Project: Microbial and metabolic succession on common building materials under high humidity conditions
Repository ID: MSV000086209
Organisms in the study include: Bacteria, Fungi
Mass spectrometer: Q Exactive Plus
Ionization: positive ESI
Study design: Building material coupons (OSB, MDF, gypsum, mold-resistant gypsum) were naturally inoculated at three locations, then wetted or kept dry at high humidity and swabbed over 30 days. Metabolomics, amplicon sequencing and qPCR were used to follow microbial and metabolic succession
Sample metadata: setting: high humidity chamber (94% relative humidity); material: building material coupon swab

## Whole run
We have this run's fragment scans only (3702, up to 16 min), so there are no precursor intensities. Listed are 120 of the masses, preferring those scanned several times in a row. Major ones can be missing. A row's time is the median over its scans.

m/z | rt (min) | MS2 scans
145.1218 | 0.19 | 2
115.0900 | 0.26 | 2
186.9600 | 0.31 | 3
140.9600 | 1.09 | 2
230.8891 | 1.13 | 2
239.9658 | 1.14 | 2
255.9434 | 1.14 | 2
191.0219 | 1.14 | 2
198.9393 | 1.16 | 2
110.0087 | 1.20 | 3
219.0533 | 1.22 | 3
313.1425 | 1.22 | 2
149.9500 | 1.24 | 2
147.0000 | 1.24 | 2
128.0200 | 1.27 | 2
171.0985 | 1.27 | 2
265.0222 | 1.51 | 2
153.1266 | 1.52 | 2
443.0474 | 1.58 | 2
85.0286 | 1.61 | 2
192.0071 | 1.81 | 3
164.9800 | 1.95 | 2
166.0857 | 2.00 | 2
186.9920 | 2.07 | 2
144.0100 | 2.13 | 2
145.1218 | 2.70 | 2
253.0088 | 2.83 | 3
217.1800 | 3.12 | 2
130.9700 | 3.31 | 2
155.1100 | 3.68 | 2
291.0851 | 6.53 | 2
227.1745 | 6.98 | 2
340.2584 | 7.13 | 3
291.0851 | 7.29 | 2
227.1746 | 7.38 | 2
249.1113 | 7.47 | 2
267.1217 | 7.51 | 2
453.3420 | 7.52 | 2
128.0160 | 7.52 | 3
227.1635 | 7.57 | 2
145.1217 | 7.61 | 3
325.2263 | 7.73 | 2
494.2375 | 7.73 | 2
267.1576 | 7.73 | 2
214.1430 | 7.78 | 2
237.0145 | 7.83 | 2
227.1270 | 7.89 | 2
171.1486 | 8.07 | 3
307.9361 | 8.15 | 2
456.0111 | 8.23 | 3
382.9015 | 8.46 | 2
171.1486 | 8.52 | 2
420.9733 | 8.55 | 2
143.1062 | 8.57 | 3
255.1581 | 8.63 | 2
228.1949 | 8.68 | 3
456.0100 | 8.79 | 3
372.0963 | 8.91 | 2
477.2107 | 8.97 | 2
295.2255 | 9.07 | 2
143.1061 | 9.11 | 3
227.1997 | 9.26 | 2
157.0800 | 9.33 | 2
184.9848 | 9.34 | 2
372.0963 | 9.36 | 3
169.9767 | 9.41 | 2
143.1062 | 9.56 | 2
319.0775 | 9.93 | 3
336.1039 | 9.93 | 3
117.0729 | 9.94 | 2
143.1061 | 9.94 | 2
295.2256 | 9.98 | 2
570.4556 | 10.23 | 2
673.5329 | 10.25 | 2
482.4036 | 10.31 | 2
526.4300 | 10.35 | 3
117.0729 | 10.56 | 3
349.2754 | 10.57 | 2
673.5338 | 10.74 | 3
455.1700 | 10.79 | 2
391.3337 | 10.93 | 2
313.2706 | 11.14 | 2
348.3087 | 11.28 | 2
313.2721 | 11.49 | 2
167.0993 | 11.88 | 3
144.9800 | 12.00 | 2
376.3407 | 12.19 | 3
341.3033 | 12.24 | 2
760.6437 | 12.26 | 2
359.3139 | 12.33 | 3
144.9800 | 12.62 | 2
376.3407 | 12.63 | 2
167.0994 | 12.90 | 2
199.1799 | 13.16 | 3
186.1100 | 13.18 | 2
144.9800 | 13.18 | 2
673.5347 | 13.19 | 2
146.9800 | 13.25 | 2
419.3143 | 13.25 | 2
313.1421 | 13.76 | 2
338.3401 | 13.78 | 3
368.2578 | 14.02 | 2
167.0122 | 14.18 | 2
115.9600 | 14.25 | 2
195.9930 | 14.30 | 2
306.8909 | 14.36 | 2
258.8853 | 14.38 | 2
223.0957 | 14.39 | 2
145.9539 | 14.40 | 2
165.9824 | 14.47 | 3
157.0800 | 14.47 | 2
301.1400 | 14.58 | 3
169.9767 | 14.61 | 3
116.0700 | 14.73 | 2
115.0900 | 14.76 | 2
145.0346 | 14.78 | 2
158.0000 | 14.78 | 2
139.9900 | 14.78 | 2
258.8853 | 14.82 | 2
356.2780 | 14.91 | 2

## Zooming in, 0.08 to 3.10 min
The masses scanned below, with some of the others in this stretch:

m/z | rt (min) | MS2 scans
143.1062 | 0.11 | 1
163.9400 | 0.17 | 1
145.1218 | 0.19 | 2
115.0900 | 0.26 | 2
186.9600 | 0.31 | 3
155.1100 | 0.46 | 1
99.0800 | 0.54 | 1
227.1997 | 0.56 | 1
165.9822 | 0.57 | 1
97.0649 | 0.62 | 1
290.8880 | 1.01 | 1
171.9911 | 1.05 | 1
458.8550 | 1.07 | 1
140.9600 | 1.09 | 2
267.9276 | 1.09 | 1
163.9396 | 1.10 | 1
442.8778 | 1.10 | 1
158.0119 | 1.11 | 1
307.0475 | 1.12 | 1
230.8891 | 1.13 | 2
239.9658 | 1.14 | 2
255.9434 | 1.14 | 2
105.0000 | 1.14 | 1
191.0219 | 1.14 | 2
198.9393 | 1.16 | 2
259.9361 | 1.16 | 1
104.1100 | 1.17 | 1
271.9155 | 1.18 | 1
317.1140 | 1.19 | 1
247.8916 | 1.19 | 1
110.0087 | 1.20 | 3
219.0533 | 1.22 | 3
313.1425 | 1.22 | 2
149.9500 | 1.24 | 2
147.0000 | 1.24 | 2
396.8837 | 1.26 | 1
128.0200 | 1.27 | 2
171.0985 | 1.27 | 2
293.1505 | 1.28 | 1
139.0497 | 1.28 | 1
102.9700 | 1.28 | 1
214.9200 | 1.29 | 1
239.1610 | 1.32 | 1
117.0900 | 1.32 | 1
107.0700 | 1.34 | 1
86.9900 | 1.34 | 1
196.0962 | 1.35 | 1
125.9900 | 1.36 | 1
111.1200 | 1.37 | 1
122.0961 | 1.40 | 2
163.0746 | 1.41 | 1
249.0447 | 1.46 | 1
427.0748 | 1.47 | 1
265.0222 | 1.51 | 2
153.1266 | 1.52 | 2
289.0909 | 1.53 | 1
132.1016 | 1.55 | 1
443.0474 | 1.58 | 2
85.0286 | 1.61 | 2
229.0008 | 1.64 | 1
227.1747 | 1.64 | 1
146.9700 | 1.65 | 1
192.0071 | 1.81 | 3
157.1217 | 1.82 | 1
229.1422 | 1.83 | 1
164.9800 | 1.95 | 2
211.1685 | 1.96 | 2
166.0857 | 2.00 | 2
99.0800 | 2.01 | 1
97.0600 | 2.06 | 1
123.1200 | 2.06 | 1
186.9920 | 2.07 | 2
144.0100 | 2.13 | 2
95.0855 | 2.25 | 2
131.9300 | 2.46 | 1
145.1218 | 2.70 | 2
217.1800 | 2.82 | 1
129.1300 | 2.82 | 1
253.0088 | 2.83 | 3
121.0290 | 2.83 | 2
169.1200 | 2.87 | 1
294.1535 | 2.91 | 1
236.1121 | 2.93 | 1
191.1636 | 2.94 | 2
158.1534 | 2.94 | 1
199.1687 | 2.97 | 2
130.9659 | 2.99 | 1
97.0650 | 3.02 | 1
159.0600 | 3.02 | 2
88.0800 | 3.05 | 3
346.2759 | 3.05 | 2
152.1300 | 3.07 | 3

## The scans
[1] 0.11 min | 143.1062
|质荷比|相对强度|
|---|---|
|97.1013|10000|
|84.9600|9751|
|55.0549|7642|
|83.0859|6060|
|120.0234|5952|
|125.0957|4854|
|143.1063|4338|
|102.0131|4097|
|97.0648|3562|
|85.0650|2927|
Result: Ion C8H15O2+, likely [M+H]+ of C8H14O2; structure open. Estimated probability 0.79.
Annotated peaks:
  55.0549 C4H7+ (C4H8O2 lost)
  83.0859 C6H11+ (C2H4O2 lost)
  85.0650 C5H9O+ (C3H6O lost)
  97.0648 C6H9O+ (C2H6O lost)
  97.1013 C7H13+ (CH2O2 lost)
  125.0957 C8H13O+ (H2O lost)
  143.1063 C8H15O2+ precursor

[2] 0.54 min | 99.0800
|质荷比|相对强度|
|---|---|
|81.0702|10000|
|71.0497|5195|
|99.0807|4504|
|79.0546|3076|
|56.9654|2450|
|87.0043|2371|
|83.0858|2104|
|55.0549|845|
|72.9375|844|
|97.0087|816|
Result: The ion is C6H11O+. Estimated probability 0.92.
Annotated peaks:
  55.0549 C4H7+ (C2H4O lost)
  71.0497 C4H7O+ (C2H4 lost)
  81.0702 C6H9+ (H2O lost)
  99.0807 C6H11O+ precursor

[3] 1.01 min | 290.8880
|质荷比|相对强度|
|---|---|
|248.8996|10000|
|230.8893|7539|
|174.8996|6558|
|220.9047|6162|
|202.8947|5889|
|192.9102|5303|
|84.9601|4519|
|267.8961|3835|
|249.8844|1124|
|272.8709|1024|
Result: Reads as inorganic or metal-containing ion. Estimated probability 0.80.

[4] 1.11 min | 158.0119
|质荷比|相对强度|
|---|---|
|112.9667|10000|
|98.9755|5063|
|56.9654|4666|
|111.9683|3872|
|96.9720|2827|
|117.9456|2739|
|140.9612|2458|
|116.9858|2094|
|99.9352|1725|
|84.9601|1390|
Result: Reads as inorganic or metal-containing ion. Estimated probability 0.80.

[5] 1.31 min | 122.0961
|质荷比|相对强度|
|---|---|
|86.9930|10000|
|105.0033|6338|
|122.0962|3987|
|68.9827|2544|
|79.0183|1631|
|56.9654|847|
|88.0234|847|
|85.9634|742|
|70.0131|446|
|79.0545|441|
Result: Tentative composition C8H12N+. This spectrum alone may not be enough to confirm it. Some main peaks are unassigned, so the spectrum may be mixed.

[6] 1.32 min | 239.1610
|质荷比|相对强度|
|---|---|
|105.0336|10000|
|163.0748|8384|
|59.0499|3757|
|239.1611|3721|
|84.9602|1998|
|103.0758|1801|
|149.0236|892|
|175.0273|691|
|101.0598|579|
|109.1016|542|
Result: Tentative composition C12H24NaO3+. This spectrum alone may not be enough to confirm it.

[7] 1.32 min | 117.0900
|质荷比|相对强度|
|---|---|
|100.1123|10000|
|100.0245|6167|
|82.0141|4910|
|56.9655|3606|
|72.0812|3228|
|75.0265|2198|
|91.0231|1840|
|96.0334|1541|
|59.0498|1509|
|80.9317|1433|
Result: Tentative composition C6H13O2+. Some main peaks are unassigned, so the spectrum may be mixed.

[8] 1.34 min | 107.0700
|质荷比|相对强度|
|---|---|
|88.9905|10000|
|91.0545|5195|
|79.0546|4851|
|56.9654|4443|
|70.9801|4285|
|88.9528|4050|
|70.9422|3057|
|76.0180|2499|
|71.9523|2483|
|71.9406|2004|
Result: The ion is C4H11O3+. This scan alone may not settle the call. Some main peaks are unassigned, so the spectrum may be mixed.

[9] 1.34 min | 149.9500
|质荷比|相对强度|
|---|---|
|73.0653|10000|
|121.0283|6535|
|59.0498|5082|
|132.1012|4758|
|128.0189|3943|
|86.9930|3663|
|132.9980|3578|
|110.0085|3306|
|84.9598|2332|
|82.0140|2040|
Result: No annotation.

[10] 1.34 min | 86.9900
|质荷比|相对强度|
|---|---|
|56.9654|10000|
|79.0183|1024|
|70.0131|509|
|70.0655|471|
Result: Reads as inorganic or metal-containing ion. Estimated probability 0.80.

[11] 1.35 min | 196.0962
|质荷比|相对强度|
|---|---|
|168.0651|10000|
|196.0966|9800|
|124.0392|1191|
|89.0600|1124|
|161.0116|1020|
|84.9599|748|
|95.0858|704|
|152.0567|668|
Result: Ion C10H14NO3+, likely [M]+ of C10H14NO3; structure open. Estimated probability 0.87.
Annotated peaks:
  89.0600 C4H9O2+
  95.0858 C7H11+
  124.0392 C6H6NO2+ (C4H8O lost)
  168.0651 C8H10NO3+ (C2H4 lost)
  196.0966 C10H14NO3+ precursor
Possible structures for C10H14NO3 [M]+ (probability):
  CCOC(=O)c1ccc[n+](CCO)c1 (in silico) 13%
  CCOC(=O)c1cc[n+](CCO)cc1 (in silico) 7%
  not listed 80%

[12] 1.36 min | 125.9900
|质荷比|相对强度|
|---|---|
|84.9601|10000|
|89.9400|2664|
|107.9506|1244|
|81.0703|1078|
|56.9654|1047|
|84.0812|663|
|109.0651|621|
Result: Reads as inorganic or metal-containing ion. Estimated probability 0.80.

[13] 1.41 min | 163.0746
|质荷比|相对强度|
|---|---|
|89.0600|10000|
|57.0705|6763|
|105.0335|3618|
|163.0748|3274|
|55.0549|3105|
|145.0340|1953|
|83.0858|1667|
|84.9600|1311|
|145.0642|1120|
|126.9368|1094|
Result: The ion is C10H11O2+.

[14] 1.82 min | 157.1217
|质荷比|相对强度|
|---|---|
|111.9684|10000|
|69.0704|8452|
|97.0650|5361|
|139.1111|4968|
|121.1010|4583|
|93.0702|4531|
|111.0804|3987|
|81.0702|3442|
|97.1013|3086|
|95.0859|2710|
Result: Ion C9H17O2+, likely [M+H]+ of C9H16O2; structure open. Estimated probability 0.98.
Annotated peaks:
  69.0704 C5H9+ (C4H8O2 lost)
  81.0702 C6H9+ (C3H8O2 lost)
  93.0702 C7H9+
  95.0859 C7H11+ (C2H6O2 lost)
  97.0650 C6H9O+ (C3H8O lost)
  97.1013 C7H13+ (C2H4O2 lost)
  111.0804 C7H11O+ (C2H6O lost)
  121.1010 C9H13+ (2 H2O lost)
  139.1111 C9H15O+ (H2O lost)
Possible structures for C9H16O2 [M+H]+ (probability):
  Delta-nonalactone, CCCCC1CCCC(=O)O1 11%
  Hept-trans-2-en-1-yl acetate, CCCCC=CCOC(C)=O 7%
  Allyl hexanoate, C=CCOC(=O)CCCCC 7%
  hex-2-en-1-yl propanoate, CCCC=CCOC(=O)CC 4%
  not listed 71%

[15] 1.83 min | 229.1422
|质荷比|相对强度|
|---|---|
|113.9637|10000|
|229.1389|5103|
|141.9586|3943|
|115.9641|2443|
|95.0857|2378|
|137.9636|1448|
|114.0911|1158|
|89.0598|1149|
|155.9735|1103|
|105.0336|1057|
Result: By mass alone: 95.0857 C7H11+, 89.0598 C4H9O2+.

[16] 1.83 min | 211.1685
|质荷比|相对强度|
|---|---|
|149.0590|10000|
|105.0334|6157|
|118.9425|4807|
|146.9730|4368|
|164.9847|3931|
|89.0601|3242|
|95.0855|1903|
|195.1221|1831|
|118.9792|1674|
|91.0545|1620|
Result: Ion C13H23O2+, likely [M+H]+ of C13H22O2; structure open. Some main peaks are unassigned, so the spectrum may be mixed.

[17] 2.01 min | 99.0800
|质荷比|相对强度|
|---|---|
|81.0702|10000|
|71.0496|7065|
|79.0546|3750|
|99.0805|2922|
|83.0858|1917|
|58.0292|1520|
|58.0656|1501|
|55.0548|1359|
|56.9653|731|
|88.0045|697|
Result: The ion is C6H11O+. Estimated probability 0.92.
Annotated peaks:
  55.0548 C4H7+ (C2H4O lost)
  71.0496 C4H7O+ (C2H4 lost)
  81.0702 C6H9+ (H2O lost)
  99.0805 C6H11O+ precursor

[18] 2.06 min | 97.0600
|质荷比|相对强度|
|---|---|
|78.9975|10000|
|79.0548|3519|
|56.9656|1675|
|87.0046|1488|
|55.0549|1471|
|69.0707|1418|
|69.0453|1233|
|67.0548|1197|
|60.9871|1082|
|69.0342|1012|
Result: No confident match or formula.

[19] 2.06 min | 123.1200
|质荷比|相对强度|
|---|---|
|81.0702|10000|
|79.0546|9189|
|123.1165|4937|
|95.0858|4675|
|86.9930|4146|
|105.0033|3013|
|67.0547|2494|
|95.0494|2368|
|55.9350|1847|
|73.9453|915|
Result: Unknown.

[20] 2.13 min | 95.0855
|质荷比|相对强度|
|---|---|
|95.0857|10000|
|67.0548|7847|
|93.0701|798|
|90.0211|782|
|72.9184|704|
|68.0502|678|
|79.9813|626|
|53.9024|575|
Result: The ion is C7H11+. This scan alone may not settle the call. Estimated probability 0.98.
Annotated peaks:
  67.0548 C5H7+ (C2H4 lost)
  95.0857 C7H11+ precursor

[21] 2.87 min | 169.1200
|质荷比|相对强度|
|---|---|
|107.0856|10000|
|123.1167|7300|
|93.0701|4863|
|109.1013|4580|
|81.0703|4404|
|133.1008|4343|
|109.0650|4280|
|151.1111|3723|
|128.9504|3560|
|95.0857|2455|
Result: Ion C10H17O2+, likely [M+H]+ of C10H16O2; structure open. Estimated probability 0.85.
Annotated peaks:
  81.0703 C6H9+ (C4H8O2 lost)
  93.0701 C7H9+ (C3H8O2 lost)
  95.0857 C7H11+ (C3H6O2 lost)
  107.0856 C8H11+ (C2H6O2 lost)
  109.0650 C7H9O+ (C3H8O lost)
  109.1013 C8H13+ (C2H4O2 lost)
  123.1167 C9H15+ (CH2O2 lost)
  133.1008 C10H13+ (2 H2O lost)
  151.1111 C10H15O+ (H2O lost)

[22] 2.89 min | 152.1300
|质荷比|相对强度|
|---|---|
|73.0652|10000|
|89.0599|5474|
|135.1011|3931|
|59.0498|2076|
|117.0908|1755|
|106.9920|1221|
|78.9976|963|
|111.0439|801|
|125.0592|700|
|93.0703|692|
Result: By mass alone: 93.0703 C7H9+.

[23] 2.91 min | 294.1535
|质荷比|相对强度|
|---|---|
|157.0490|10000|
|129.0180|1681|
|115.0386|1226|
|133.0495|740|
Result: [M+NH4]+ of C12H20O7, probably Triethyl citrate, CCOC(=O)CC(O)(CC(=O)OCC)C(=O)OCC. Estimated probability 0.88. Likely class: Carboxylic acids and derivatives.
Annotated peaks:
  115.0386 C5H7O3+
  129.0180 C5H5O4+
  133.0495 C5H9O4+
  157.0490 C7H9O4+
Possible structures for C12H20O7 [M+NH4]+ (probability):
  Triethyl citrate, CCOC(=O)CC(O)(CC(=O)OCC)C(=O)OCC 88%
  not listed 12%

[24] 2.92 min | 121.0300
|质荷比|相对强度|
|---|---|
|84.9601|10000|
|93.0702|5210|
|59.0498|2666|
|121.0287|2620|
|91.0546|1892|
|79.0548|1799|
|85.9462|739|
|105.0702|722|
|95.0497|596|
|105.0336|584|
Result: Tentative composition C7H5O2+. Some main peaks are unassigned, so the spectrum may be mixed.

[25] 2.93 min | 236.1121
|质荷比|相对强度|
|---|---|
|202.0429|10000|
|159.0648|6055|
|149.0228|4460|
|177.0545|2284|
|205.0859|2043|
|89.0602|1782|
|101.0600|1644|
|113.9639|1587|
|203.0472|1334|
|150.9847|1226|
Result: Ion C9H18NO6+, likely [M+NH4]+ of C9H14O6; structure open. Some main peaks are unassigned, so the spectrum may be mixed.

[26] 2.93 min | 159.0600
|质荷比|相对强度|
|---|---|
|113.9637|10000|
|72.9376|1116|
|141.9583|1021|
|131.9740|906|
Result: Reads as inorganic or metal-containing ion. Estimated probability 0.80.

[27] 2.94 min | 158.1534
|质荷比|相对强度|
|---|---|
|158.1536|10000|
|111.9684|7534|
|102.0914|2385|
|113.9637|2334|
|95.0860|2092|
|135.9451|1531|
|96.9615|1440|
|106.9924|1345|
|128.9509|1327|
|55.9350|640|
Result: Tentative composition C9H20NO+.

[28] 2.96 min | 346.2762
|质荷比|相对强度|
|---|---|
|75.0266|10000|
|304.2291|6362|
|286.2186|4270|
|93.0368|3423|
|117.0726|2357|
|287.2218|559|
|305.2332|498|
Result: Candidate ion formulas, none certain: C19H40NO2S+, score 0.27. Mass differences fit C3H6 to 304.2291.

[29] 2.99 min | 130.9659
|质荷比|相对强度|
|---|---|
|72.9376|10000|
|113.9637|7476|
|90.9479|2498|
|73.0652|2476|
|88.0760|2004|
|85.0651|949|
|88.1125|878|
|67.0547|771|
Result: Likely iron adduct ion: FeC2H5NO2+. Estimated probability 0.97.

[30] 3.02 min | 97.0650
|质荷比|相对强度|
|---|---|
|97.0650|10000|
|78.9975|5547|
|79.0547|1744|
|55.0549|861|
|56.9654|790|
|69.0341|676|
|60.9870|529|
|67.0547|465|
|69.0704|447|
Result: Tentative composition C6H9O+. This scan alone may not settle the call.

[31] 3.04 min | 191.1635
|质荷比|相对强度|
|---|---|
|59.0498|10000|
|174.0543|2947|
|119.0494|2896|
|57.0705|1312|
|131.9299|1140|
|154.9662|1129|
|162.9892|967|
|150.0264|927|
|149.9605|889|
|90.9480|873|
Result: Ion C10H23O3+, likely [M+H]+ of C10H22O3; structure open. Estimated probability 0.84. Likely class: Organooxygen compounds.
Annotated peaks:
  57.0705 C4H9+
  59.0498 C3H7O+
Possible structures for C10H22O3 [M+H]+ (probability):
  1-(1-butoxypropan-2-yloxy)propan-2-ol, CCCCOCC(C)OCC(C)O 20%
  2-(2-butoxypropoxy)propan-1-ol, CCCCOC(C)COC(C)CO 3%
  not listed 77%

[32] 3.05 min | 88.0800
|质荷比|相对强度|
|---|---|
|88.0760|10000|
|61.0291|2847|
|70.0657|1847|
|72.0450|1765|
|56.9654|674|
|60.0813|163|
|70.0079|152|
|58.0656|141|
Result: Not annotated.

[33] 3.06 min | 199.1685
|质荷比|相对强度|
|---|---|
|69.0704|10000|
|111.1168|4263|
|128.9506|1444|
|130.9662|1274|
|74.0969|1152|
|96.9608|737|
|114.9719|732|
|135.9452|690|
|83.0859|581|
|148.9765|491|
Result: Ion C12H23O2+, likely [M+H]+ of C12H22O2; structure open. Estimated probability 0.89.
Annotated peaks:
  69.0704 C5H9+
  83.0859 C6H11+
  111.1168 C8H15+ (C4H8O2 lost)

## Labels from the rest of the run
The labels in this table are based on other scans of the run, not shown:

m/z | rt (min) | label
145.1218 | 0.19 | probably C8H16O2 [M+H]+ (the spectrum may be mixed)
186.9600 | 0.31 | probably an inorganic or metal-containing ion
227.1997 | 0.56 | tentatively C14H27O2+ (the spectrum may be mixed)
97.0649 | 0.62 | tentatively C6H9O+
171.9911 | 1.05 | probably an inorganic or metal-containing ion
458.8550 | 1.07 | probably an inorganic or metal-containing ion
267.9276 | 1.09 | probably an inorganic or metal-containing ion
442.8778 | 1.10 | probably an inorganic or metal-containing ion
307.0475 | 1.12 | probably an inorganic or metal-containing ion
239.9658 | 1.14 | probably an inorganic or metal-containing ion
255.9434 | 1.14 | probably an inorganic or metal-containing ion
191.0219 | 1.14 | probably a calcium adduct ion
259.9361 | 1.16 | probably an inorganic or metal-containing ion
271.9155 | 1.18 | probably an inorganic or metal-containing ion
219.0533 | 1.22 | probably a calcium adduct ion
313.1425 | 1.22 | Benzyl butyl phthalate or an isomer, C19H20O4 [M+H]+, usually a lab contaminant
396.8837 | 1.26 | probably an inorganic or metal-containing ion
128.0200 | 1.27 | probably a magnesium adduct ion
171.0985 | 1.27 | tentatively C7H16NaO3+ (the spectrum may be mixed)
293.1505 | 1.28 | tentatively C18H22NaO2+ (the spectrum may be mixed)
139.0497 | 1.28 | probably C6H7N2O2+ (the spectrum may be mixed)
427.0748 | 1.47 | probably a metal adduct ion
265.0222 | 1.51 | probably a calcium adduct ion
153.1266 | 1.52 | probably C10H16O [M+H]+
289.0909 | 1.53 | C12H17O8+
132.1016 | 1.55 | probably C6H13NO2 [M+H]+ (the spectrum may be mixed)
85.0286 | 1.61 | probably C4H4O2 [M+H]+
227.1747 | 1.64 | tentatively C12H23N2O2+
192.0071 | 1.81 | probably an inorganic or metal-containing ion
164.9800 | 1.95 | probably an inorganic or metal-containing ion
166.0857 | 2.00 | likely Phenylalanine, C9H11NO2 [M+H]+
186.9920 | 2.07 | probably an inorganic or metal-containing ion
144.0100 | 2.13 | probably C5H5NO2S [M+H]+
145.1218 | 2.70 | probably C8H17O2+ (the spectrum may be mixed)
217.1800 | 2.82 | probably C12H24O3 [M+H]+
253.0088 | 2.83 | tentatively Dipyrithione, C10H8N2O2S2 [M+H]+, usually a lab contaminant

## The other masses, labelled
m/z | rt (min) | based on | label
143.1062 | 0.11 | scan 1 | probably C8H14O2 [M+H]+
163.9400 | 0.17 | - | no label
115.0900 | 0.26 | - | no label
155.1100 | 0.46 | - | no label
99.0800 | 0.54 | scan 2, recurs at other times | C6H11O+ (perhaps background, or a peak's tail)
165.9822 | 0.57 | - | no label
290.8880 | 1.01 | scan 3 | probably an inorganic or metal-containing ion
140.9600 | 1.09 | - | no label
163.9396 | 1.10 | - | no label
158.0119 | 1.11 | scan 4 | probably an inorganic or metal-containing ion
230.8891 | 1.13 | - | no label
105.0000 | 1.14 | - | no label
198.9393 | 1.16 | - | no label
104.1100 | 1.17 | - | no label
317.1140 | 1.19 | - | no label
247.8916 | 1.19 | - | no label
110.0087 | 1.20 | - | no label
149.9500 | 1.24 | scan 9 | no label
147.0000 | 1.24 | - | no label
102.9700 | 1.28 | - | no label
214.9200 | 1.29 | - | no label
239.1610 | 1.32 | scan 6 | tentatively C12H24NaO3+
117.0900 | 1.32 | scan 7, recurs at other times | tentatively C6H13O2+ (the spectrum may be mixed) (perhaps background, or a peak's tail)
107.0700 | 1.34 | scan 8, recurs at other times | probably C4H11O3+ (the spectrum may be mixed) (perhaps background, or a peak's tail)
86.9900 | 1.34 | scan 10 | probably an inorganic or metal-containing ion
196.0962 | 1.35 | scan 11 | probably C10H14NO3 [M]+
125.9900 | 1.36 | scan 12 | probably an inorganic or metal-containing ion
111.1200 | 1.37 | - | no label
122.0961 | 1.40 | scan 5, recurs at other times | tentatively C8H12N+ (the spectrum may be mixed) (perhaps background, or a peak's tail)
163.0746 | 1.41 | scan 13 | probably C10H11O2+
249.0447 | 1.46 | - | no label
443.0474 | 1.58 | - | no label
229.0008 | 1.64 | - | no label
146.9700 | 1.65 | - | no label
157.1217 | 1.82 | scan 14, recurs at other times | probably C9H16O2 [M+H]+ (perhaps background, or a peak's tail)
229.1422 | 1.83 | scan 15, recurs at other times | no label (perhaps background, or a peak's tail)
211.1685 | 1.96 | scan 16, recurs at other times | probably C13H22O2 [M+H]+ (the spectrum may be mixed) (perhaps background, or a peak's tail)
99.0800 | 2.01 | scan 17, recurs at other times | C6H11O+ (perhaps background, or a peak's tail)
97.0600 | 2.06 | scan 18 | no label
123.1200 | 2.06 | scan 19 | no label
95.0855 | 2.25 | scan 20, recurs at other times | probably C7H11+ (perhaps background, or a peak's tail)
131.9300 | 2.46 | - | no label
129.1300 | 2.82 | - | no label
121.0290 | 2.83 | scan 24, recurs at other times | tentatively C7H5O2+ (the spectrum may be mixed) (perhaps background, or a peak's tail)
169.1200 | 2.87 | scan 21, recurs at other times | probably C10H16O2 [M+H]+ (perhaps background, or a peak's tail)
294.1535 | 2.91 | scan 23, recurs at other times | likely Triethyl citrate, C12H20O7 [M+NH4]+, usually a lab contaminant (perhaps background, or a peak's tail)
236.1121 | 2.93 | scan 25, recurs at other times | probably C9H14O6 [M+NH4]+ (the spectrum may be mixed) (perhaps background, or a peak's tail)
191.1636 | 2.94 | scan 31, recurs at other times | probably C10H22O3 [M+H]+ (perhaps background, or a peak's tail)
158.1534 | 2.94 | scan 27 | tentatively C9H20NO+
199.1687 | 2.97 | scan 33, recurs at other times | probably C12H22O2 [M+H]+ (perhaps background, or a peak's tail)
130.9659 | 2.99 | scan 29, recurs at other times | probably an iron adduct ion (perhaps background, or a peak's tail)
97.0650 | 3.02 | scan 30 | tentatively C6H9O+
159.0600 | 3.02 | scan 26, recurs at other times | probably an inorganic or metal-containing ion (perhaps background, or a peak's tail)
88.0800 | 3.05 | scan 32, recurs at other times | no label (perhaps background, or a peak's tail)
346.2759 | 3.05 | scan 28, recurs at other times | no label (perhaps background, or a peak's tail)
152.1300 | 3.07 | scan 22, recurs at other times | no label (perhaps background, or a peak's tail)